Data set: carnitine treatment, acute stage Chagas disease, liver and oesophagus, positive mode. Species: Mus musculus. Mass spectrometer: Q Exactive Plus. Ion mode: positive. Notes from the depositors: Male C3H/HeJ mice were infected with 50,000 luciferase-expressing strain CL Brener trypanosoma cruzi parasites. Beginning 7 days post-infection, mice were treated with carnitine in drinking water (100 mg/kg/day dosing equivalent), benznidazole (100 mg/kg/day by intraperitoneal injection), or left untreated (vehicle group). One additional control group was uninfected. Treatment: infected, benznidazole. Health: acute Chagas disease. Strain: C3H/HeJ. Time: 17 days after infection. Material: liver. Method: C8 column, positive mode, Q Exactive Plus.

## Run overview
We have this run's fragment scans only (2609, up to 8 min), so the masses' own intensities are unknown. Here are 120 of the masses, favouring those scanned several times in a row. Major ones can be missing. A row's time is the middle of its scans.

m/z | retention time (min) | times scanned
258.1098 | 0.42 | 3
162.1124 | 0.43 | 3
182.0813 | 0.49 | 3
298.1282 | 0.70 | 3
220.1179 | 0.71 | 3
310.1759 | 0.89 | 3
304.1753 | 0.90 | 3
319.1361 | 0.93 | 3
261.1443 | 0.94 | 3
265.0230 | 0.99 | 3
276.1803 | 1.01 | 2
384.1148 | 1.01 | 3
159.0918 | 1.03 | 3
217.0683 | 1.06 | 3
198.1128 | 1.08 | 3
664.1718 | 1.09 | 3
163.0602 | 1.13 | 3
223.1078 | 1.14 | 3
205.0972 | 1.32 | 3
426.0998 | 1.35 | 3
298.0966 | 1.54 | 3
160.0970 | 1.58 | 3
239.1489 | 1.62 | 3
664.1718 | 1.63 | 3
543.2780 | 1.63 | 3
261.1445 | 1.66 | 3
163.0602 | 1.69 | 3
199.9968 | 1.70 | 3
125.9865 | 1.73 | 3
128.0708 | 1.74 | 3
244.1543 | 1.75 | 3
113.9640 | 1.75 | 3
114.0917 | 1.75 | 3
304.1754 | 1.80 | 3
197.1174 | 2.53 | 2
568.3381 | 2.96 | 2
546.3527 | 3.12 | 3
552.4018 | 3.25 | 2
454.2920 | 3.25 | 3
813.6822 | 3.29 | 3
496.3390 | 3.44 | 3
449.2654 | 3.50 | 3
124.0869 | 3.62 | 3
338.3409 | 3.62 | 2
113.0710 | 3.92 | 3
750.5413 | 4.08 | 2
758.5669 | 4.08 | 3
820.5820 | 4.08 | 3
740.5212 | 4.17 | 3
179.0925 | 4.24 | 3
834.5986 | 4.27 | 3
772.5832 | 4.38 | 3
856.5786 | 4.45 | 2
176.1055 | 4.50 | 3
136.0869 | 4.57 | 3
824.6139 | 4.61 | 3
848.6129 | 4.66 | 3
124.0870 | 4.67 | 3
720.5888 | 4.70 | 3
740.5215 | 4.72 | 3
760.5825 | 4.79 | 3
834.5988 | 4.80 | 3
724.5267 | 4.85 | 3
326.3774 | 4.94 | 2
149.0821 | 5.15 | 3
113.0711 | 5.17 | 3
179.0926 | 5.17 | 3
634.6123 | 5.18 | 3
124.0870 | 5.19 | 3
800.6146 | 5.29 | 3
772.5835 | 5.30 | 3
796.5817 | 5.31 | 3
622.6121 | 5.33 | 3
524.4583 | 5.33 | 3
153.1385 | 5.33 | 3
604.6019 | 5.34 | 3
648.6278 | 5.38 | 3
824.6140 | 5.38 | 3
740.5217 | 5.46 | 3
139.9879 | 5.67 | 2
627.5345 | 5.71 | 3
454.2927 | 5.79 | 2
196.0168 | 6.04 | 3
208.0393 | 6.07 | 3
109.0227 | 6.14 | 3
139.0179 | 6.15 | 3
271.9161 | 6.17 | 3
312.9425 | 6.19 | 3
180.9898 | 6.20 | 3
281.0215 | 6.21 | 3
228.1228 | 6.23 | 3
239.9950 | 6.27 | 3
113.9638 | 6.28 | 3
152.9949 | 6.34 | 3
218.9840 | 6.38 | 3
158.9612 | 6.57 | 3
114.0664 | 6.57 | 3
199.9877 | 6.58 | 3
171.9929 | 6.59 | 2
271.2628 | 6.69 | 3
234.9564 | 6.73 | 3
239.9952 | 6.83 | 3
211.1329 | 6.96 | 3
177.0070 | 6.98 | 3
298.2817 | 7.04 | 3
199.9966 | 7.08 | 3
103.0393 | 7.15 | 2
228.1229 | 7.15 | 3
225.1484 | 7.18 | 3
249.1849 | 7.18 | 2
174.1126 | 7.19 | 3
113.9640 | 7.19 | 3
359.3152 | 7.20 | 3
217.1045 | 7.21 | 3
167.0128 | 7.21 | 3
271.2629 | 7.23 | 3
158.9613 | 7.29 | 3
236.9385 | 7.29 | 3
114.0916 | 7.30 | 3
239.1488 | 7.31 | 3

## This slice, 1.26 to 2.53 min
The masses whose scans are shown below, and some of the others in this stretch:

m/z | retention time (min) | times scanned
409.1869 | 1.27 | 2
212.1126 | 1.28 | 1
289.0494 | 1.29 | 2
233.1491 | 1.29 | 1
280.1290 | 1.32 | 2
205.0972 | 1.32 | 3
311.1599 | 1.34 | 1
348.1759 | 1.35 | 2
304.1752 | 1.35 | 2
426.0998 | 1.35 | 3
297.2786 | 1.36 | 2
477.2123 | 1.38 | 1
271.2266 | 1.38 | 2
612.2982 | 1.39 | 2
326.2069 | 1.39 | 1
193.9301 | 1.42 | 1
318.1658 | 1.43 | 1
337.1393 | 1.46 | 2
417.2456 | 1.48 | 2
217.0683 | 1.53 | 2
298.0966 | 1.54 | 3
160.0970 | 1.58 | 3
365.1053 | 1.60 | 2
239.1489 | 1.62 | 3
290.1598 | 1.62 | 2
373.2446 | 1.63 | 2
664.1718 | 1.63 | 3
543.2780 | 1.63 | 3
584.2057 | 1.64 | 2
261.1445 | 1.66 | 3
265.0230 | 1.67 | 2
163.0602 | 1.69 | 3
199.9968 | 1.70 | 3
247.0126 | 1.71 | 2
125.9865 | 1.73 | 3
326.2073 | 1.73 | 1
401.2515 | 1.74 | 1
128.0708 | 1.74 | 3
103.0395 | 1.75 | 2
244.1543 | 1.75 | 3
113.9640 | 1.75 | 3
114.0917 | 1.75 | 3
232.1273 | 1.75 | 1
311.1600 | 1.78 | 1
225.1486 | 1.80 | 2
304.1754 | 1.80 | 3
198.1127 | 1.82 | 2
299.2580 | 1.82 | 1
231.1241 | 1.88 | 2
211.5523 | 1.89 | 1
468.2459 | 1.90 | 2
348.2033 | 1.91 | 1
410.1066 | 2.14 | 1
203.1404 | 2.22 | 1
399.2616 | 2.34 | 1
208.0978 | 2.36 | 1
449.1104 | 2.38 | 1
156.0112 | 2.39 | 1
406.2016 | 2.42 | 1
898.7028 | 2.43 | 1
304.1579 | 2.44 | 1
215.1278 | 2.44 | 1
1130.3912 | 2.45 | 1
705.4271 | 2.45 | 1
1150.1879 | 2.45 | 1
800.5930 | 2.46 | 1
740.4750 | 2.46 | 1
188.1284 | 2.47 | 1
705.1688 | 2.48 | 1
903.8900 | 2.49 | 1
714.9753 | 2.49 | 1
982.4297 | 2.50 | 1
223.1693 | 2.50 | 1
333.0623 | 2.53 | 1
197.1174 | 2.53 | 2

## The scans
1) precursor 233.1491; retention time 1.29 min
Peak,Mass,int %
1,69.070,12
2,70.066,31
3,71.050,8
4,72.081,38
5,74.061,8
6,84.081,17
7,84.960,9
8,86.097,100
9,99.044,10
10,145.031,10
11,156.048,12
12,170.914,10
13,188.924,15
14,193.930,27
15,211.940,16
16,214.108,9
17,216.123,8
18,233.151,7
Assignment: Ion formula C10H21N2O4+; adduct and structure open. Likely class: Carboxylic acids and derivatives.
Peaks: 69.070 C5H9+ | 70.066 C4H8N+ | 71.050 C4H7O+ | 72.081 C4H10N+ | 74.061 C3H8NO+ | 84.081 C5H10N+ | 86.097 C5H12N+ | 99.044 C5H7O2+ | 216.123 C10H18NO4+ | 233.151 C10H21N2O4+ (precursor)

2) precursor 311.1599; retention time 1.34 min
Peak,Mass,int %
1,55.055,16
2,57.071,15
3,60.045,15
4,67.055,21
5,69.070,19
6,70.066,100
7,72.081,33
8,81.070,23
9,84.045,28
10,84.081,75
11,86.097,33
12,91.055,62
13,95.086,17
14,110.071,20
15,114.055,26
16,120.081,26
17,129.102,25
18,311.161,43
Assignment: Best ion formula, uncertain: C15H23N2O5+. The call may need more than this one scan.
Peaks: 55.055 C4H7+ | 57.071 C4H9+ | 60.045 C2H6NO+ | 67.055 C5H7+ | 69.070 C5H9+ | 70.066 C4H8N+ | 72.081 C4H10N+ | 81.070 C6H9+ | 84.045 C4H6NO+ | 84.081 C5H10N+ | 86.097 C5H12N+ | 91.055 C7H7+ | 95.086 C7H11+ | 114.055 C5H8NO2+ | 120.081 C8H10N+ | 129.102 C6H13N2O+ | 311.161 C15H23N2O5+ (precursor)

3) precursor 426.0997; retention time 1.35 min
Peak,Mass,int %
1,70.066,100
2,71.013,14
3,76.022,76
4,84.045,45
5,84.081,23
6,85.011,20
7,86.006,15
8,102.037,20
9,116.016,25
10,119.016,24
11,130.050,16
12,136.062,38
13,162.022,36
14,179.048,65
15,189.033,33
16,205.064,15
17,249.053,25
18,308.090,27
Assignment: Likely formula C14H23N3O8S2 ([M+H]+, ion C14H24N3O8S2+).
Peaks: 70.066 C4H8N+ | 71.013 C3H3O2+ | 76.022 C2H6NS+ | 84.045 C4H6NO+ | 84.081 C5H10N+ | 85.011 C4H5S+ | 86.006 C3H4NS+ | 102.037 C4H8NS+ | 116.016 C4H6NOS+ | 119.016 C4H7O2S+ | 130.050 C5H8NO3+ | 136.062 C4H10NO4+ | 162.022 C5H8NO3S+ | 179.048 C5H11N2O3S+ | 189.033 C6H9N2O3S+ | 205.064 C7H13N2O3S+ | 249.053 C12H13N2S2+ | 308.090 C10H18N3O6S+
Possible structures for C14H23N3O8S2 [M+H]+ (probability): 0.22 CSC(CC(=O)O)SCC(NC(=O)CCC(N)C(=O)O)C(=O)NCC(=O)O (in silico) | 0.78 something else

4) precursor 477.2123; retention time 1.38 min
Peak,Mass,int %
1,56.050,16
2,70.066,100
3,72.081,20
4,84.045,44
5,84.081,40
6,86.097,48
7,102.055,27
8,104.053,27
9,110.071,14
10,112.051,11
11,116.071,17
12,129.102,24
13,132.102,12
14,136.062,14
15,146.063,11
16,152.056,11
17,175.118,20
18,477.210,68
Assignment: Low-mass fragments fit 116.071 C5H10NO2+, 112.051 C4H6N3O+, 110.071 C5H8N3+, 102.055 C4H8NO2+, 86.097 C5H12N+, 84.081 C5H10N+, 84.045 C4H6NO+, 72.081 C4H10N+, 70.066 C4H8N+, 56.050 C3H6N+. Possible markers: 86.097 (leucine or isoleucine immonium), 84.081 (lysine or pipecolate immonium), 84.045 (glutamate or glutamine fragment). No formula scored well. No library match.

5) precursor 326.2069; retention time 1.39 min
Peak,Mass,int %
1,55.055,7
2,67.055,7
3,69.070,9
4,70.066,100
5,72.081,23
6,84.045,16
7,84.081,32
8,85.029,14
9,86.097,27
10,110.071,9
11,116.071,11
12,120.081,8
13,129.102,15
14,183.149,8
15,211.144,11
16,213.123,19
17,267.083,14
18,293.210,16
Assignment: Likely formula C16H27N3O4 ([M+H]+, ion C16H28N3O4+).
Peaks: 55.055 C4H7+ | 67.055 C5H7+ | 69.070 C5H9+ | 70.066 C4H8N+ | 72.081 C4H10N+ | 84.045 C4H6NO+ | 84.081 C5H10N+ | 85.029 C4H5O2+ | 86.097 C5H12N+ | 110.071 C5H8N3+ | 116.071 C5H10NO2+ | 120.081 C8H10N+ | 129.102 C6H13N2O+ | 183.149 C10H19N2O+ | 211.144 C11H19N2O2+ | 213.123 C10H17N2O3+
Possible structures for C16H27N3O4 [M+H]+ (probability): 0.21 Ile-Pro-Pro, CCC(C)C(N)C(=O)N1CCCC1C(=O)N1CCCC1C(=O)O | 0.20 Leu-Pro-Pro, CC(C)CC(N)C(=O)N1CCCC1C(=O)N1CCCC1C(=O)O | 0.59 something else

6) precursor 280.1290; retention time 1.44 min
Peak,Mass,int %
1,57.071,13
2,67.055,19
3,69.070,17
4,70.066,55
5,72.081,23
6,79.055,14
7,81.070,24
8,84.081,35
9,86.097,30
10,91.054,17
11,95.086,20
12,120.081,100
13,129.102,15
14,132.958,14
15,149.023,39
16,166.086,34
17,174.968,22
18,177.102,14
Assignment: Candidate ion formulas, none certain: C13H18N3O4+ 0.53. The first would be C13H17N3O4 as [M+H]+. If C13H18N3O4+: fragments: 177.102 C10H13N2O+, 166.086 C9H12NO2+, 149.023 C8H5O3+, 129.102 C6H13N2O+, 120.081 C8H10N+, 95.086 C7H11+, 91.054 C7H7+, 86.097 C5H12N+, 84.081 C5H10N+, 81.070 C6H9+, 79.055 C6H7+, 72.081 C4H10N+, 70.066 C4H8N+, 69.070 C5H9+, 67.055 C5H7+, 57.071 C4H9+. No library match.

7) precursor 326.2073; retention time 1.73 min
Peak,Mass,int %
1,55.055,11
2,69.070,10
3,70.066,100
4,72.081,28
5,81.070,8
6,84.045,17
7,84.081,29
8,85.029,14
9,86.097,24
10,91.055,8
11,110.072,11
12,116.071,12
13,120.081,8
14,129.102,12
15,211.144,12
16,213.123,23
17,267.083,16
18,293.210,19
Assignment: Likely formula C16H27N3O4 ([M+H]+, ion C16H28N3O4+).
Peaks: 55.055 C4H7+ | 69.070 C5H9+ | 70.066 C4H8N+ | 72.081 C4H10N+ | 81.070 C6H9+ | 84.045 C4H6NO+ | 84.081 C5H10N+ | 85.029 C4H5O2+ | 86.097 C5H12N+ | 91.055 C7H7+ | 110.072 C5H8N3+ | 116.071 C5H10NO2+ | 120.081 C8H10N+ | 129.102 C6H13N2O+ | 211.144 C11H19N2O2+ | 213.123 C10H17N2O3+
Possible structures for C16H27N3O4 [M+H]+ (probability): 0.21 Ile-Pro-Pro, CCC(C)C(N)C(=O)N1CCCC1C(=O)N1CCCC1C(=O)O | 0.20 Leu-Pro-Pro, CC(C)CC(N)C(=O)N1CCCC1C(=O)N1CCCC1C(=O)O | 0.59 something else

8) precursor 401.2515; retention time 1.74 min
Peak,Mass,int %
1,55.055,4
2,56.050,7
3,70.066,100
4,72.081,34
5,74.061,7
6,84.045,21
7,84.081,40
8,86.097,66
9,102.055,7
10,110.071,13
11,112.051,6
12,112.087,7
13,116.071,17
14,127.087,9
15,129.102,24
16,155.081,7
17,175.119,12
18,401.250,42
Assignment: Low-mass fragments fit 116.071 C5H10NO2+, 112.087 C5H10N3+, 112.051 C4H6N3O+, 110.071 C5H8N3+, 102.055 C4H8NO2+, 86.097 C5H12N+, 84.081 C5H10N+, 84.045 C4H6NO+, 74.061 C3H8NO+, 72.081 C4H10N+, 70.066 C4H8N+, 56.050 C3H6N+. Possible markers: 86.097 (leucine or isoleucine immonium), 84.081 (lysine or pipecolate immonium), 84.045 (glutamate or glutamine fragment). No formula scored well. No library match.

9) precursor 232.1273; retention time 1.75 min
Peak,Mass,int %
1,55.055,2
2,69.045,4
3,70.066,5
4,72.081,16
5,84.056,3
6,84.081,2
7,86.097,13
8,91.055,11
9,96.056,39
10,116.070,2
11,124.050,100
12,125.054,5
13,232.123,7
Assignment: Low-mass fragments fit 72.081 C4H10N+. No formula scored well. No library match.

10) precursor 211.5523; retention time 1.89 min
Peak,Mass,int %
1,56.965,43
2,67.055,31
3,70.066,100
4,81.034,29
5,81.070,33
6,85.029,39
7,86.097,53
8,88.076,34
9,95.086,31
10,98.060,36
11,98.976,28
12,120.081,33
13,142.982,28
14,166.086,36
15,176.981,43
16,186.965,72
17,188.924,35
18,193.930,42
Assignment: No formula scored well. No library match.

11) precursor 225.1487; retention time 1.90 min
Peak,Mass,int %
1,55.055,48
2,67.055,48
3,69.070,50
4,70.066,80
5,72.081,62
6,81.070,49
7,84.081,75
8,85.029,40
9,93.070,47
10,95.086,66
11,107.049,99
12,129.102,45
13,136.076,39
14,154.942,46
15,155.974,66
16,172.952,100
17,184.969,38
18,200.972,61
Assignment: Low-mass fragments fit 107.049 C7H7O+, 95.086 C7H11+, 93.070 C7H9+, 85.029 C4H5O2+, 81.070 C6H9+, 72.081 C4H10N+, 69.070 C5H9+, 67.055 C5H7+, 55.055 C4H7+. No formula scored well. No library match.

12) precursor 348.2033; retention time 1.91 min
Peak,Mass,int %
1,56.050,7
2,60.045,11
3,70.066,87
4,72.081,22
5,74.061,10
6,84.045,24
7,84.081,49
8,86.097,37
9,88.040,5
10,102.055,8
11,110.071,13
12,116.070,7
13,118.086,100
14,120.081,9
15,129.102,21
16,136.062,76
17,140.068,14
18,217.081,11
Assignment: Low-mass fragments fit 120.081 C8H10N+, 118.086 C5H12NO2+, 116.070 C5H10NO2+, 110.071 C5H8N3+, 102.055 C4H8NO2+, 88.040 C3H6NO2+, 86.097 C5H12N+, 84.081 C5H10N+, 84.045 C4H6NO+, 74.061 C3H8NO+, 72.081 C4H10N+, 70.066 C4H8N+, 60.045 C2H6NO+, 56.050 C3H6N+. Possible markers: 86.097 (leucine or isoleucine immonium), 84.081 (lysine or pipecolate immonium), 84.045 (glutamate or glutamine fragment). Candidate ion formulas, none certain: C17H26N5O3+ 0.13. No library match.

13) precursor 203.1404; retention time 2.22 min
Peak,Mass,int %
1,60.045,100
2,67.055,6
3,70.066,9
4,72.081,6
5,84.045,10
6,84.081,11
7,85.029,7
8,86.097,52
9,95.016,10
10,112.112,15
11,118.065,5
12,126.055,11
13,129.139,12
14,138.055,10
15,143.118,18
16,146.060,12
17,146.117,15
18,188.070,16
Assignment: Low-mass fragments fit 129.139 C7H17N2+, 112.112 C7H14N+, 86.097 C5H12N+, 85.029 C4H5O2+, 84.081 C5H10N+, 84.045 C4H6NO+, 72.081 C4H10N+, 70.066 C4H8N+, 67.055 C5H7+, 60.045 C2H6NO+. Possible markers: 86.097 (leucine or isoleucine immonium). No formula scored well. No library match.

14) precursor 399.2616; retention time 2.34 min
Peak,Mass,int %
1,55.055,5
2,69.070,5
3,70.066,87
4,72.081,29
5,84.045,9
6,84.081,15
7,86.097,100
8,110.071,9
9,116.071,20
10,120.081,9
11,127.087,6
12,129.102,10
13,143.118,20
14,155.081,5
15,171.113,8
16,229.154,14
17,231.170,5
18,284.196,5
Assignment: Likely formula C19H34N4O5 ([M+H]+, ion C19H35N4O5+). Likely class: Polypeptides.
Peaks: 55.055 C4H7+ | 69.070 C5H9+ | 70.066 C4H8N+ | 72.081 C4H10N+ | 84.045 C4H6NO+ | 84.081 C5H10N+ | 86.097 C5H12N+ | 110.071 C5H8N3+ | 116.071 C5H10NO2+ | 120.081 C8H10N+ | 127.087 C6H11N2O+ | 129.102 C6H13N2O+ | 143.118 C7H15N2O+ | 155.081 C7H11N2O2+ | 171.113 C8H15N2O2+ | 229.154 C11H21N2O3+ | 231.170 C11H23N2O3+
Possible structures for C19H34N4O5 [M+H]+ (probability): 0.07 CCC(C)C(NC(=O)CN)C(=O)NC(C(=O)N1CCCC1C(=O)O)C(C)CC (in silico) | 0.06 CCC(C)C(NC(=O)CN)C(=O)NC(CC(C)C)C(=O)N1CCCC1C(=O)O (in silico) | 0.87 something else

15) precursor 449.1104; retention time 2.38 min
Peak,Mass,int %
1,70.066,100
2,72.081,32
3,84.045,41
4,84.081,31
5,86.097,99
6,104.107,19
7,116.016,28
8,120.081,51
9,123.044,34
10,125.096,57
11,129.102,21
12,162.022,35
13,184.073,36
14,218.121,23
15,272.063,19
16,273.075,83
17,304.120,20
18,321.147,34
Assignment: Low-mass fragments fit 120.081 C8H10N+, 104.107 C5H14NO+, 86.097 C5H12N+, 84.081 C5H10N+, 84.045 C4H6NO+, 72.081 C4H10N+, 70.066 C4H8N+. Possible markers: 120.081 (phenylalanine immonium), 104.107 (choline), 84.081 (lysine or pipecolate immonium). No formula scored well. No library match.

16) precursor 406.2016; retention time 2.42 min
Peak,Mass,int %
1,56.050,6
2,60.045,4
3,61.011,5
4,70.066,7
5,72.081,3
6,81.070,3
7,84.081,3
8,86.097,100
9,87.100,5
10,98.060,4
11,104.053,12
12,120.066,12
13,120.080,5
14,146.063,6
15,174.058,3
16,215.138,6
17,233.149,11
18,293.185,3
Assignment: Likely formula C17H31N3O6S ([M+H]+, ion C17H32N3O6S+). Likely class: Carboxylic acids and derivatives.
Peaks: 56.050 C3H6N+ | 60.045 C2H6NO+ | 61.011 C2H5S+ | 70.066 C4H8N+ | 86.097 C5H12N+ | 104.053 C4H10NS+ | 120.066 C4H10NO3+ | 120.080 C8H10N+ | 146.063 C6H12NOS+ | 215.138 C10H19N2O3+ | 233.149 C10H21N2O4+
Possible structures for C17H31N3O6S [M+H]+ (probability): 0.17 COC(=O)C(CO)NC(=O)C(CC(C)C)NC(=O)C(CCSC)NC(C)=O (in silico) | 0.83 something else

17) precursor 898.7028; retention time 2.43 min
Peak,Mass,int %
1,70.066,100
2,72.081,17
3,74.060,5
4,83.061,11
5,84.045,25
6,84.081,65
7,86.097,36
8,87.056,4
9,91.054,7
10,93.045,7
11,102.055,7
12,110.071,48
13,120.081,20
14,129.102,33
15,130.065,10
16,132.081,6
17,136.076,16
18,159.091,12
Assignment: Low-mass fragments fit 159.091 C10H11N2+, 132.081 C9H10N+, 130.065 C9H8N+, 120.081 C8H10N+, 110.071 C5H8N3+, 102.055 C4H8NO2+, 93.045 C5H5N2+, 91.054 C7H7+, 86.097 C5H12N+, 84.081 C5H10N+, 84.045 C4H6NO+, 83.061 C4H7N2+, 74.060 C3H8NO+, 72.081 C4H10N+, 70.066 C4H8N+. Possible markers: 120.081 (phenylalanine immonium), 110.071 (histidine immonium), 86.097 (leucine or isoleucine immonium). No formula scored well. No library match.

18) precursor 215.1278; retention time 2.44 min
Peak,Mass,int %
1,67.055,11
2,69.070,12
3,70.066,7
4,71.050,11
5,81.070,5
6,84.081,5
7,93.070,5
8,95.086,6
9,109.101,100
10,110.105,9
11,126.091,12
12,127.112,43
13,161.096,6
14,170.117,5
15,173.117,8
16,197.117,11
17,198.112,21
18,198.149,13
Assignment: Ion formula C11H19O4+; adduct and structure open.
Peaks: 67.055 C5H7+ | 69.070 C5H9+ | 71.050 C4H7O+ | 81.070 C6H9+ | 93.070 C7H9+ | 95.086 C7H11+ | 109.101 C8H13+ | 127.112 C8H15O+ | 161.096 C11H13O+ | 173.117 C9H17O3+ | 197.117 C11H17O3+

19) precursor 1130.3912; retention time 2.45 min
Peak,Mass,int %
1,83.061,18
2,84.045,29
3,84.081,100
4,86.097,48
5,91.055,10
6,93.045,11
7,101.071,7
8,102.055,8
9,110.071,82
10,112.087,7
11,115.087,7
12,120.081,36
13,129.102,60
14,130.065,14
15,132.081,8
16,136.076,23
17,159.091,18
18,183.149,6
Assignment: Low-mass fragments fit 159.091 C10H11N2+, 132.081 C9H10N+, 130.065 C9H8N+, 120.081 C8H10N+, 115.087 C5H11N2O+, 112.087 C5H10N3+, 110.071 C5H8N3+, 102.055 C4H8NO2+, 101.071 C4H9N2O+, 93.045 C5H5N2+, 91.055 C7H7+, 86.097 C5H12N+, 84.081 C5H10N+, 84.045 C4H6NO+, 83.061 C4H7N2+. Possible markers: 159.091 (tryptophan immonium), 120.081 (phenylalanine immonium), 110.071 (histidine immonium). No formula scored well. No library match.

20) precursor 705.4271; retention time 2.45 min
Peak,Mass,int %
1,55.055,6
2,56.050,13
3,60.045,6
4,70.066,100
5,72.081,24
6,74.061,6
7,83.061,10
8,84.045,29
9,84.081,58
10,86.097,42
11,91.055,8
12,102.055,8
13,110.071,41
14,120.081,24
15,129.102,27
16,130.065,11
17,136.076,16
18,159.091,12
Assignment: Low-mass fragments fit 159.091 C10H11N2+, 130.065 C9H8N+, 120.081 C8H10N+, 110.071 C5H8N3+, 102.055 C4H8NO2+, 91.055 C7H7+, 86.097 C5H12N+, 84.081 C5H10N+, 84.045 C4H6NO+, 83.061 C4H7N2+, 74.061 C3H8NO+, 72.081 C4H10N+, 70.066 C4H8N+, 60.045 C2H6NO+, 56.050 C3H6N+, 55.055 C4H7+. Possible markers: 120.081 (phenylalanine immonium), 110.071 (histidine immonium), 86.097 (leucine or isoleucine immonium). No formula scored well. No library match.

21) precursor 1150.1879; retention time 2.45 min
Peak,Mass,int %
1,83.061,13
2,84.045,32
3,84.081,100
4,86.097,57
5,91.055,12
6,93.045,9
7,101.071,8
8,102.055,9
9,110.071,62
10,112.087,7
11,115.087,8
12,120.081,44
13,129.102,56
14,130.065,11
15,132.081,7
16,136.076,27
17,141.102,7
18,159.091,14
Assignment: Low-mass fragments fit 159.091 C10H11N2+, 132.081 C9H10N+, 130.065 C9H8N+, 120.081 C8H10N+, 115.087 C5H11N2O+, 112.087 C5H10N3+, 110.071 C5H8N3+, 102.055 C4H8NO2+, 101.071 C4H9N2O+, 93.045 C5H5N2+, 91.055 C7H7+, 86.097 C5H12N+, 84.081 C5H10N+, 84.045 C4H6NO+, 83.061 C4H7N2+. Possible markers: 120.081 (phenylalanine immonium), 110.071 (histidine immonium), 86.097 (leucine or isoleucine immonium). No formula scored well. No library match.

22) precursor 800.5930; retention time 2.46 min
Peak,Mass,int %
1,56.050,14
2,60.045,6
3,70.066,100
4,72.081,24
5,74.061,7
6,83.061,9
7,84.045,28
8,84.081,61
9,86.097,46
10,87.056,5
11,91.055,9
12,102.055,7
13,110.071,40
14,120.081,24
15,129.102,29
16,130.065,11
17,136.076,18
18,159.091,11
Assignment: Low-mass fragments fit 159.091 C10H11N2+, 130.065 C9H8N+, 120.081 C8H10N+, 110.071 C5H8N3+, 102.055 C4H8NO2+, 91.055 C7H7+, 87.056 C3H7N2O+, 86.097 C5H12N+, 84.081 C5H10N+, 84.045 C4H6NO+, 83.061 C4H7N2+, 74.061 C3H8NO+, 72.081 C4H10N+, 70.066 C4H8N+, 60.045 C2H6NO+, 56.050 C3H6N+. Possible markers: 120.081 (phenylalanine immonium), 110.071 (histidine immonium), 86.097 (leucine or isoleucine immonium). No formula scored well. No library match.

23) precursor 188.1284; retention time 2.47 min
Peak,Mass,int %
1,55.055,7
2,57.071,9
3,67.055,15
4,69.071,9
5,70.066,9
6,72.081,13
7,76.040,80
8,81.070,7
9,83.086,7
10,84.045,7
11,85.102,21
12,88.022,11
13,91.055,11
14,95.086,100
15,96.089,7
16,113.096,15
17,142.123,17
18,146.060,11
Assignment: Likely formula C9H17NO3 ([M+H]+, ion C9H18NO3+).
Peaks: 55.055 C4H7+ | 57.071 C4H9+ | 67.055 C5H7+ | 69.071 C5H9+ | 70.066 C4H8N+ | 72.081 C4H10N+ | 76.040 C2H6NO2+ | 81.070 C6H9+ | 83.086 C6H11+ | 84.045 C4H6NO+ | 85.102 C6H13+ | 91.055 C7H7+ | 95.086 C7H11+ | 113.096 C7H13O+ | 142.123 C8H16NO+

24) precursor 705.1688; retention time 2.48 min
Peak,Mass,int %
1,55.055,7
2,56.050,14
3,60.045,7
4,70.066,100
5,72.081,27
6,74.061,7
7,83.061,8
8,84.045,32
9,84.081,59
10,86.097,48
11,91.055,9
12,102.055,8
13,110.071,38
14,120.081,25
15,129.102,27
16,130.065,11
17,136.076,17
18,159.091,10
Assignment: Low-mass fragments fit 159.091 C10H11N2+, 130.065 C9H8N+, 120.081 C8H10N+, 110.071 C5H8N3+, 102.055 C4H8NO2+, 91.055 C7H7+, 86.097 C5H12N+, 84.081 C5H10N+, 84.045 C4H6NO+, 83.061 C4H7N2+, 74.061 C3H8NO+, 72.081 C4H10N+, 70.066 C4H8N+, 60.045 C2H6NO+, 56.050 C3H6N+, 55.055 C4H7+. Possible markers: 120.081 (phenylalanine immonium), 110.071 (histidine immonium), 86.097 (leucine or isoleucine immonium). No formula scored well. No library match.

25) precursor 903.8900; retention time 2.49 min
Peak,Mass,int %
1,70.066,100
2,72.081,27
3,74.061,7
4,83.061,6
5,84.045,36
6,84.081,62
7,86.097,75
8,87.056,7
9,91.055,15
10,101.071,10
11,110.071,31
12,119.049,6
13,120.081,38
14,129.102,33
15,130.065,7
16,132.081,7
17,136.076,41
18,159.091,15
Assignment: Low-mass fragments fit 159.091 C10H11N2+, 132.081 C9H10N+, 130.065 C9H8N+, 120.081 C8H10N+, 110.071 C5H8N3+, 101.071 C4H9N2O+, 91.055 C7H7+, 87.056 C3H7N2O+, 86.097 C5H12N+, 84.081 C5H10N+, 84.045 C4H6NO+, 83.061 C4H7N2+, 74.061 C3H8NO+, 72.081 C4H10N+, 70.066 C4H8N+. Possible markers: 120.081 (phenylalanine immonium), 110.071 (histidine immonium), 86.097 (leucine or isoleucine immonium). No formula scored well. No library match.

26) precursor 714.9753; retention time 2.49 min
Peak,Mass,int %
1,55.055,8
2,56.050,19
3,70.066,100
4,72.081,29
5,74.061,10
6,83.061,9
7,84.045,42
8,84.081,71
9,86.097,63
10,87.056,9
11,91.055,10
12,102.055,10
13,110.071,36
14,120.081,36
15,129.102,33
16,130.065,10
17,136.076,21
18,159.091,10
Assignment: Low-mass fragments fit 159.091 C10H11N2+, 130.065 C9H8N+, 120.081 C8H10N+, 110.071 C5H8N3+, 102.055 C4H8NO2+, 91.055 C7H7+, 87.056 C3H7N2O+, 86.097 C5H12N+, 84.081 C5H10N+, 84.045 C4H6NO+, 83.061 C4H7N2+, 74.061 C3H8NO+, 72.081 C4H10N+, 70.066 C4H8N+, 56.050 C3H6N+, 55.055 C4H7+. Possible markers: 120.081 (phenylalanine immonium), 110.071 (histidine immonium), 86.097 (leucine or isoleucine immonium). No formula scored well. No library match.

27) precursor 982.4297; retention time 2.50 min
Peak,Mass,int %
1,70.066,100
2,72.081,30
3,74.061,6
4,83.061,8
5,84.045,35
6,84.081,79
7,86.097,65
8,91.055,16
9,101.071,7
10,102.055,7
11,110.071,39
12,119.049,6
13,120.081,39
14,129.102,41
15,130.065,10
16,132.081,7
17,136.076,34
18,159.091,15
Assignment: Low-mass fragments fit 159.091 C10H11N2+, 132.081 C9H10N+, 130.065 C9H8N+, 120.081 C8H10N+, 110.071 C5H8N3+, 102.055 C4H8NO2+, 101.071 C4H9N2O+, 91.055 C7H7+, 86.097 C5H12N+, 84.081 C5H10N+, 84.045 C4H6NO+, 83.061 C4H7N2+, 74.061 C3H8NO+, 72.081 C4H10N+, 70.066 C4H8N+. Possible markers: 159.091 (tryptophan immonium), 120.081 (phenylalanine immonium), 110.071 (histidine immonium). No formula scored well. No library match.

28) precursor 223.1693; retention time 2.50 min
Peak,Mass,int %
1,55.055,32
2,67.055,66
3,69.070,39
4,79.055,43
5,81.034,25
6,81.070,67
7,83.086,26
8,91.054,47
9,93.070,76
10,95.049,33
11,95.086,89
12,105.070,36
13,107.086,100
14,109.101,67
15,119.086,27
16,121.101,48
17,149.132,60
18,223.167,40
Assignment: Low-mass fragments fit 149.132 C11H17+, 121.101 C9H13+, 119.086 C9H11+, 109.101 C8H13+, 107.086 C8H11+, 105.070 C8H9+, 95.086 C7H11+, 95.049 C6H7O+, 93.070 C7H9+, 91.054 C7H7+, 83.086 C6H11+, 81.070 C6H9+, 81.034 C5H5O+, 79.055 C6H7+, 69.070 C5H9+, 67.055 C5H7+, 55.055 C4H7+. Possible markers: 91.054 (benzyl or tropylium). No formula scored well. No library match.

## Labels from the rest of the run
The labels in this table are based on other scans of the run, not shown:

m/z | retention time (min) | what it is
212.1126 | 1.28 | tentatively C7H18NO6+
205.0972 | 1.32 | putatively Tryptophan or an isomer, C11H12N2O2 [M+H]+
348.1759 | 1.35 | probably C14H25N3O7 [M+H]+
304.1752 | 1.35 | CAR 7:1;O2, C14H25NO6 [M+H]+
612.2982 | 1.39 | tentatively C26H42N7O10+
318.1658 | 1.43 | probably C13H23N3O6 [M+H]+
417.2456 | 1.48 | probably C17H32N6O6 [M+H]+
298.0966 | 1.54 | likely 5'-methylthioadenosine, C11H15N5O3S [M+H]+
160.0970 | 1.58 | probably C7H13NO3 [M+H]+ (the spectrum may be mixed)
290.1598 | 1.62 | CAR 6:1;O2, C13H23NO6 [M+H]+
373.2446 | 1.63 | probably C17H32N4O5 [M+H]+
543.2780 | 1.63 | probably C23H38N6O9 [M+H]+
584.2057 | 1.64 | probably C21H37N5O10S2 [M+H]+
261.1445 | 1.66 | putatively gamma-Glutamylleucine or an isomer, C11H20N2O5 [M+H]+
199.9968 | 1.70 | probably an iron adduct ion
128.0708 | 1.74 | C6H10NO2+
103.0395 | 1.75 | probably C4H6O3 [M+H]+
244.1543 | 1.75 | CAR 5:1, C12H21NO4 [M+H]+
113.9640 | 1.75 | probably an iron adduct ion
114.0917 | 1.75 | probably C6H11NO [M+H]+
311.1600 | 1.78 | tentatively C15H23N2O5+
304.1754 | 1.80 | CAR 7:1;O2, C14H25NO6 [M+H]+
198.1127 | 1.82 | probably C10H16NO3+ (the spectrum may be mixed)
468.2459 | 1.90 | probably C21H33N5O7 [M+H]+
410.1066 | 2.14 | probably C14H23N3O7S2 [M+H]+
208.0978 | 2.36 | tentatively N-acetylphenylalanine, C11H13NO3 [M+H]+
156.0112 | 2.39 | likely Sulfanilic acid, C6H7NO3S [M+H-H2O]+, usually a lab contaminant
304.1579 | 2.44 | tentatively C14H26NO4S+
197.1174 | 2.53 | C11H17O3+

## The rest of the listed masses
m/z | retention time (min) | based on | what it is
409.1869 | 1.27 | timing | probably [2M+H]+ of the molecule that gives 205.0972 (putatively Tryptophan or an isomer)
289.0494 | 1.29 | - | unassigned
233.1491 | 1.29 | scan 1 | C10H21N2O4+
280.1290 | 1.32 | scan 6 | unassigned
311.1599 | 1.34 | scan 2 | tentatively C15H23N2O5+
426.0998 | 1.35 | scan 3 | probably C14H23N3O8S2 [M+H]+
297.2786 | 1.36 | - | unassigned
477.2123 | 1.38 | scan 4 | unassigned
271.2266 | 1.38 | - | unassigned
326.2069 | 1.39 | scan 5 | probably C16H27N3O4 [M+H]+
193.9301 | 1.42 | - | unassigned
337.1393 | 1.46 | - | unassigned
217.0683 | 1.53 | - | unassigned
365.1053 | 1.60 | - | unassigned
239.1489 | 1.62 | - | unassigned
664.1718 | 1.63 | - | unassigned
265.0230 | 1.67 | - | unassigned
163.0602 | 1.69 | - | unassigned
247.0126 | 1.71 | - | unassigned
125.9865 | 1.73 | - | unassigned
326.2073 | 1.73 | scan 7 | probably C16H27N3O4 [M+H]+
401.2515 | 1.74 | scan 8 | unassigned
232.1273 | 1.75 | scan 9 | unassigned
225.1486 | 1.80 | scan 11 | unassigned
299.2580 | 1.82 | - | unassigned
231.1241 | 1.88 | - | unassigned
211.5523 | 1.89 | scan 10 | unassigned
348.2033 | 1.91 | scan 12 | unassigned
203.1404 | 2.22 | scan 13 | unassigned
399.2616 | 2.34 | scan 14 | probably C19H34N4O5 [M+H]+
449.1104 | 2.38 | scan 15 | unassigned
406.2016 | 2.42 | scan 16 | probably C17H31N3O6S [M+H]+
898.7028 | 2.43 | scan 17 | unassigned
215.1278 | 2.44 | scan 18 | C11H19O4+
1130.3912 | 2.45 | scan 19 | unassigned
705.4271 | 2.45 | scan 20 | unassigned
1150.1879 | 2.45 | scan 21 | unassigned
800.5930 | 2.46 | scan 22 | unassigned
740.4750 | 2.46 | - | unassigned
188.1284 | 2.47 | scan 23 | probably C9H17NO3 [M+H]+
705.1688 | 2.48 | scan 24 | unassigned
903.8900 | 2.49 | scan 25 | unassigned
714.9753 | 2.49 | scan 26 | unassigned
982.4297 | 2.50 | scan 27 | unassigned
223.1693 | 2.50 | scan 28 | unassigned
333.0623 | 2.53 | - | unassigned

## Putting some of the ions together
- At 1.32 min, 2 masses probably come from one molecule, putatively Tryptophan or an isomer (C11H12N2O2): 205.0972 [M+H]+ and 409.1869 [2M+H]+.